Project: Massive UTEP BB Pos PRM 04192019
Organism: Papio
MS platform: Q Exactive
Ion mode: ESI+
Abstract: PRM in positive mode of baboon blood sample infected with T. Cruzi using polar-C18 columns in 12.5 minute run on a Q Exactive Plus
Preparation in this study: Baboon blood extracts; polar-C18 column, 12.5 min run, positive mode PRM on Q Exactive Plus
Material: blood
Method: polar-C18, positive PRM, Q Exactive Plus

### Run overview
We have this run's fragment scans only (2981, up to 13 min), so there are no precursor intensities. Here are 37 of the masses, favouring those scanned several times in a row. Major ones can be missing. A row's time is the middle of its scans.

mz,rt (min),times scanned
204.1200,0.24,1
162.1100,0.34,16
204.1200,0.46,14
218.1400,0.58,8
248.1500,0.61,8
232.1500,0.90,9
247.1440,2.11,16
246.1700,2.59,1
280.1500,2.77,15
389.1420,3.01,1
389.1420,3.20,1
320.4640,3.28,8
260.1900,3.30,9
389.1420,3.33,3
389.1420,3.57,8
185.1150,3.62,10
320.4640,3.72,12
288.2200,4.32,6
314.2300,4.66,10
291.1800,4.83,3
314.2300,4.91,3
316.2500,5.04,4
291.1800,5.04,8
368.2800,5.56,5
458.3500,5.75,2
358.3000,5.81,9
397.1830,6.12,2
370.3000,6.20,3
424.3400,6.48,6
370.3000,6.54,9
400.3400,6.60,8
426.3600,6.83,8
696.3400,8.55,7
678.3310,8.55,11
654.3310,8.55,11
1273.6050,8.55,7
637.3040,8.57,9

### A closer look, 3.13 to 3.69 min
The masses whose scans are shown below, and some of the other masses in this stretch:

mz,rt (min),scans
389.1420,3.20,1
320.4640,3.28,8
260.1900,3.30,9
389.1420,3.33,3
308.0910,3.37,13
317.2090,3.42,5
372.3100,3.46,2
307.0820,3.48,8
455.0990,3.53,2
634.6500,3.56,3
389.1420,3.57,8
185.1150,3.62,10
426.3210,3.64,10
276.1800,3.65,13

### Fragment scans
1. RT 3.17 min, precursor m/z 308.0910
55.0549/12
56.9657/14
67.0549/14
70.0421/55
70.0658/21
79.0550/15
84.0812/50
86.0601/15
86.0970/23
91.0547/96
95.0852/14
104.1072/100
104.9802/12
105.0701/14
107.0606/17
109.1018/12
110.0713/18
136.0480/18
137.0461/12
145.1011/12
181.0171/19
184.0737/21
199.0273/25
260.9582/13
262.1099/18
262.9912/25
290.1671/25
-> By mass alone: 104.1072 C5H14NO+, 91.0547 C7H7+, 86.0970 C5H12N+, 84.0812 C5H10N+, 70.0658 C4H8N+. Possible markers: 104.1072 (choline), 91.0547 (benzyl or tropylium), 84.0812 (lysine or pipecolate immonium). No formula scored well. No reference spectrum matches.

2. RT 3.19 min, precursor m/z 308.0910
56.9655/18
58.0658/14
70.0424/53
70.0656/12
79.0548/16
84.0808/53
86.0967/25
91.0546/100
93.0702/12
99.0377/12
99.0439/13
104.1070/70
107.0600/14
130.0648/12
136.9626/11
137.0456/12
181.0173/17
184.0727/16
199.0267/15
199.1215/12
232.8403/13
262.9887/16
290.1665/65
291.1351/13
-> Best ion formula, uncertain: C17H11N5Na+. This scan alone may not settle the call.

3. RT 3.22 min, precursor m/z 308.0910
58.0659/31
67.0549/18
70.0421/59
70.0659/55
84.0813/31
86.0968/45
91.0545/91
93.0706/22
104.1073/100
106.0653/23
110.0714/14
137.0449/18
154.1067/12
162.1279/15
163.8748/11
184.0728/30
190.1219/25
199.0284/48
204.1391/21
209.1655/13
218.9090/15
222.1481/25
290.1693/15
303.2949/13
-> By mass alone: 104.1073 C5H14NO+, 91.0545 C7H7+, 86.0968 C5H12N+, 70.0659 C4H8N+, 58.0659 C3H8N+. Possible markers: 104.1073 (choline), 91.0545 (benzyl or tropylium), 70.0659 (proline immonium). Formula candidates: C10H18N3O6S+, score 0.09. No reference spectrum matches.

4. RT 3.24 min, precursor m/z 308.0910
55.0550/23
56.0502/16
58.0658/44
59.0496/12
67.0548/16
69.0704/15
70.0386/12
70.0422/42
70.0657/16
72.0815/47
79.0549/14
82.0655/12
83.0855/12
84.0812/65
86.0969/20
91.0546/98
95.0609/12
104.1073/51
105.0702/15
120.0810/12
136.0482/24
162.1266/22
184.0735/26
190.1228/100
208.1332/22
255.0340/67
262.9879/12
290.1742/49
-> Best ion formula, uncertain: C17H11N5Na+. This scan alone may not settle the call.

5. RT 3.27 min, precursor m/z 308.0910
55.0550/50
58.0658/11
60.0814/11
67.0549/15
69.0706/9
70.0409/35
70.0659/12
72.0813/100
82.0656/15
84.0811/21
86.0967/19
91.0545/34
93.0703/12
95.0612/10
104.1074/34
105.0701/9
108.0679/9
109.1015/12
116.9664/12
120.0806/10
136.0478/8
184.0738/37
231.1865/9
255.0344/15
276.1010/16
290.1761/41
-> By mass alone: 104.1074 C5H14NO+, 91.0545 C7H7+, 84.0811 C5H10N+, 72.0813 C4H10N+, 55.0550 C4H7+. Possible markers: 104.1074 (choline), 91.0545 (benzyl or tropylium), 84.0811 (lysine or pipecolate immonium). No formula scored well. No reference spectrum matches.

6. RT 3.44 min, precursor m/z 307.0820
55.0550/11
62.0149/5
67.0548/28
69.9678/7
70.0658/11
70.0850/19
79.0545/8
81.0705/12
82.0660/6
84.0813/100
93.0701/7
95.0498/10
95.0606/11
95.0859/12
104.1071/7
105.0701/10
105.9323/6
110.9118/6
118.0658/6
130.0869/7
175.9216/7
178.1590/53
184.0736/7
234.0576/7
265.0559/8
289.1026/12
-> By mass alone: 95.0859 C7H11+, 84.0813 C5H10N+, 81.0705 C6H9+, 67.0548 C5H7+, 55.0550 C4H7+. Possible markers: 84.0813 (lysine or pipecolate immonium). No formula scored well. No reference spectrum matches.

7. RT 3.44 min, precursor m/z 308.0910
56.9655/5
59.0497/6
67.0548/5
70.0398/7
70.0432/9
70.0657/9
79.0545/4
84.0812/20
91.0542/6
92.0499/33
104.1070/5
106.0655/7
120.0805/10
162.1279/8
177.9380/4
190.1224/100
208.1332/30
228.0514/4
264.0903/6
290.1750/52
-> Best ion formula, uncertain: C17H11N5Na+. This scan alone may not settle the call.

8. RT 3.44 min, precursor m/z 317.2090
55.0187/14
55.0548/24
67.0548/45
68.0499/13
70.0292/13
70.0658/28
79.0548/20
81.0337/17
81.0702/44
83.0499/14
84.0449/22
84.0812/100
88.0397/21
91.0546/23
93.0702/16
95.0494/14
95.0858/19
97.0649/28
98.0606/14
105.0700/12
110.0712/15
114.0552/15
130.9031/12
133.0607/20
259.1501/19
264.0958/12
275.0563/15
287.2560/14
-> By mass alone: 84.0812 C5H10N+, 81.0702 C6H9+, 70.0658 C4H8N+, 67.0548 C5H7+, 55.0548 C4H7+. Possible markers: 84.0812 (lysine or pipecolate immonium), 70.0658 (proline immonium). No formula scored well. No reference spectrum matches.

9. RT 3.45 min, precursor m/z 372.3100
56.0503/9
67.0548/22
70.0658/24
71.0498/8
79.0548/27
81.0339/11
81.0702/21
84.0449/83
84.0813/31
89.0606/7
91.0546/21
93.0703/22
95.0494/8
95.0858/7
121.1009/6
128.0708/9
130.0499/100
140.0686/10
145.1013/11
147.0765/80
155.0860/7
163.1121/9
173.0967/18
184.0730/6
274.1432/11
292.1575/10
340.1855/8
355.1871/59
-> Best ion formula, uncertain: C21H42NO4+. The call may need more than this one scan.

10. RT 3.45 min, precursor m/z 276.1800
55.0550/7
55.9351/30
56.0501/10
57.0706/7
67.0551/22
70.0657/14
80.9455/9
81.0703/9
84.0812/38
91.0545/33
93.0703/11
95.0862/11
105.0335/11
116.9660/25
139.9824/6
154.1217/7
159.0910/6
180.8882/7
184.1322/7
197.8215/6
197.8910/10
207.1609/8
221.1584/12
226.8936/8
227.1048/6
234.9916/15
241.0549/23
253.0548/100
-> Composition C13H26NO5+; not identified further. This scan alone may not settle the call. Much of the strong signal is not assigned to this ion.

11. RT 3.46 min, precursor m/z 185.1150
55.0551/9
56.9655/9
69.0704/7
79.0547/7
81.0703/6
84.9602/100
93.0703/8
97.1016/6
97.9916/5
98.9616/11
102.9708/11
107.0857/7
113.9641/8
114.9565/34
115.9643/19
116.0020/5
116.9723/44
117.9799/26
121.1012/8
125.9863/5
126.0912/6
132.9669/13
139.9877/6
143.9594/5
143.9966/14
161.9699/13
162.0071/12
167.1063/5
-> Likely inorganic or metal-containing ion. This scan alone may not settle the call.

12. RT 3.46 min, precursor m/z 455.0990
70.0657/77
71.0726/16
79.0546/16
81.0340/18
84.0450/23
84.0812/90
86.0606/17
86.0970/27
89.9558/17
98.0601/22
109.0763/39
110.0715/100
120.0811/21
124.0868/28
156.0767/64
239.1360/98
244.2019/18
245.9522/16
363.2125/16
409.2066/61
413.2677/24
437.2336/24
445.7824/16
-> By mass alone: 109.0763 C6H9N2+, 86.0970 C5H12N+, 84.0812 C5H10N+, 84.0450 C4H6NO+, 70.0657 C4H8N+. Possible markers: 86.0970 (leucine or isoleucine immonium), 84.0812 (lysine or pipecolate immonium), 84.0450 (glutamate or glutamine fragment). No formula scored well. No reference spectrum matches.

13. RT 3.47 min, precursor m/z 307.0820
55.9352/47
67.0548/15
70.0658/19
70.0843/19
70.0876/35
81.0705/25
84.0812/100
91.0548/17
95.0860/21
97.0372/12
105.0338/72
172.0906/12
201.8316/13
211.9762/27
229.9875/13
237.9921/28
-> Best ion formula, uncertain: C16H11N4O3+. The call may need more than this one scan.

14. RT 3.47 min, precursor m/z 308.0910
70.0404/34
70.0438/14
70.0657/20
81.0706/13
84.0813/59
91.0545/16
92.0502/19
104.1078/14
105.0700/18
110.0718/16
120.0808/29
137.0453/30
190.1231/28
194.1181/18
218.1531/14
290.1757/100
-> Best ion formula, uncertain: C17H11N5Na+. This scan alone may not settle the call.

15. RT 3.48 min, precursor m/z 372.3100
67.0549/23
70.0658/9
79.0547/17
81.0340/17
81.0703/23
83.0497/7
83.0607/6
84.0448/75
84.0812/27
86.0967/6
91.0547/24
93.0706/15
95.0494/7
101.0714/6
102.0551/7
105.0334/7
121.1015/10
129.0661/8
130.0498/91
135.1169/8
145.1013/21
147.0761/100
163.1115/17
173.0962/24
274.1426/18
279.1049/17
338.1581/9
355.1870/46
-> Best ion formula, uncertain: C21H42NO4+. The call may need more than this one scan.

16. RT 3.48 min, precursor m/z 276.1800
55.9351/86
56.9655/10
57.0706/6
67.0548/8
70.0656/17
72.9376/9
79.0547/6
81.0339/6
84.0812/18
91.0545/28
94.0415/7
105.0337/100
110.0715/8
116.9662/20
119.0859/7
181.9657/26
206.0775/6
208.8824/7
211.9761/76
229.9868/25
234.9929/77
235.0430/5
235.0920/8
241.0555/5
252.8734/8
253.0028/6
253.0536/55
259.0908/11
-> Composition C13H26NO5+; not identified further. This scan alone may not settle the call. Much of the strong signal is not assigned to this ion.

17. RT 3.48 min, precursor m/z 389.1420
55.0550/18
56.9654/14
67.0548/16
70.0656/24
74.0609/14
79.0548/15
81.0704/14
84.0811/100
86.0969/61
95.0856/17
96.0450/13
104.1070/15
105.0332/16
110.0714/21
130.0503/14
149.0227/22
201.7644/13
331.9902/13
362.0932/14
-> By mass alone: 95.0856 C7H11+, 86.0969 C5H12N+, 84.0811 C5H10N+, 70.0656 C4H8N+, 55.0550 C4H7+. Possible markers: 86.0969 (leucine or isoleucine immonium), 84.0811 (lysine or pipecolate immonium), 70.0656 (proline immonium). No formula scored well. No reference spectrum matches.

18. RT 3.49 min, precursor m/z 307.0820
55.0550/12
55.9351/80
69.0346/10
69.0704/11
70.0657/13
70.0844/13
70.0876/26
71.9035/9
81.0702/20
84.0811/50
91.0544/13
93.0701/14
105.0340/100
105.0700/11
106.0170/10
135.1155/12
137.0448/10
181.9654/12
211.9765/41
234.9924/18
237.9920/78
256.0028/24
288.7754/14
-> Best ion formula, uncertain: C16H11N4O3+. The call may need more than this one scan.

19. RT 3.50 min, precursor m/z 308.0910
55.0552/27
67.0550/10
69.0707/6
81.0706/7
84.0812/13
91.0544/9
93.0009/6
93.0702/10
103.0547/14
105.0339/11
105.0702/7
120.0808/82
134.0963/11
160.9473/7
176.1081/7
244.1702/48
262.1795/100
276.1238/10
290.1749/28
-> Best ion formula, uncertain: C17H11N5Na+. This scan alone may not settle the call.

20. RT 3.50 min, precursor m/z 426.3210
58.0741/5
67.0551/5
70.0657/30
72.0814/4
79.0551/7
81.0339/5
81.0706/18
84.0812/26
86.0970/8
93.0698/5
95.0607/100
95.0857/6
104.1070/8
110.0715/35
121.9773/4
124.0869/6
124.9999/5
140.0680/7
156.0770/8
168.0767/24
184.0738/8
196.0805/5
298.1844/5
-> By mass alone: 95.0607 C5H7N2+, 86.0970 C5H12N+, 84.0812 C5H10N+, 81.0706 C6H9+, 70.0657 C4H8N+. Possible markers: 84.0812 (lysine or pipecolate immonium), 70.0657 (proline immonium). No formula scored well. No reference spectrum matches.

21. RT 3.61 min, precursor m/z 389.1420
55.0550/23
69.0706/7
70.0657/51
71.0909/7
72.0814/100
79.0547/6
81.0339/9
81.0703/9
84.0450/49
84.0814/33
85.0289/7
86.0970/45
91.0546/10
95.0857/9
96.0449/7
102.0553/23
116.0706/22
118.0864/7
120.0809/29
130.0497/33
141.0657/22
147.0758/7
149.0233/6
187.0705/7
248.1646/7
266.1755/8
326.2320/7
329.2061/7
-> By mass alone: 86.0970 C5H12N+, 84.0814 C5H10N+, 84.0450 C4H6NO+, 72.0814 C4H10N+, 70.0657 C4H8N+. Possible markers: 86.0970 (leucine or isoleucine immonium), 84.0814 (lysine or pipecolate immonium), 84.0450 (glutamate or glutamine fragment). No formula scored well. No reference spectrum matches.

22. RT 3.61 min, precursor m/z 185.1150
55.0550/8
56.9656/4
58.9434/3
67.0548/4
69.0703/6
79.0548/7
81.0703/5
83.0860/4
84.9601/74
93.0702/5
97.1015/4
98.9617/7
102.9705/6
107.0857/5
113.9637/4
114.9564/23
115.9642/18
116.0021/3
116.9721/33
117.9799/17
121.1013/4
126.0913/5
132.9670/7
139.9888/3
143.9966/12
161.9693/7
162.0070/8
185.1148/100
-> Likely inorganic or metal-containing ion. This scan alone may not settle the call.

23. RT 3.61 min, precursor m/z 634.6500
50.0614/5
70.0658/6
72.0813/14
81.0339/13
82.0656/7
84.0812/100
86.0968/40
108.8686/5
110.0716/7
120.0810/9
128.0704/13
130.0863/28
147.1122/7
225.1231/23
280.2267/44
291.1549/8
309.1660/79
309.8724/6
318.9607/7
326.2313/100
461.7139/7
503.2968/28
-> Best ion formula, uncertain: C42H84NO2+.

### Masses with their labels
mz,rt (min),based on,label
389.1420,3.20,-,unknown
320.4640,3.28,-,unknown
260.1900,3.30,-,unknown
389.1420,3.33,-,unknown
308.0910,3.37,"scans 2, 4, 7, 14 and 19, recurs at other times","tentatively C17H11N5Na+ (perhaps background, or a peak's tail)"
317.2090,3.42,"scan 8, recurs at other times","unknown (perhaps background, or a peak's tail)"
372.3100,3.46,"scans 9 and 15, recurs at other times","tentatively C21H42NO4+ (perhaps background, or a peak's tail)"
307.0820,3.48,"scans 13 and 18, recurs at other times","tentatively C16H11N4O3+ (perhaps background, or a peak's tail)"
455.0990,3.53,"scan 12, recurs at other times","unknown (perhaps background, or a peak's tail)"
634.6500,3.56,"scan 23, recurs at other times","tentatively C42H84NO2+ (perhaps background, or a peak's tail)"
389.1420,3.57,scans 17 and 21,unknown
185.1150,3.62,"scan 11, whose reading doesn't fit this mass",unknown
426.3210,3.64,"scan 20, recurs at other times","unknown (perhaps background, or a peak's tail)"
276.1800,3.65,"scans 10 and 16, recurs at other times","probably C13H26NO5+ (the spectrum may be mixed) (perhaps background, or a peak's tail)"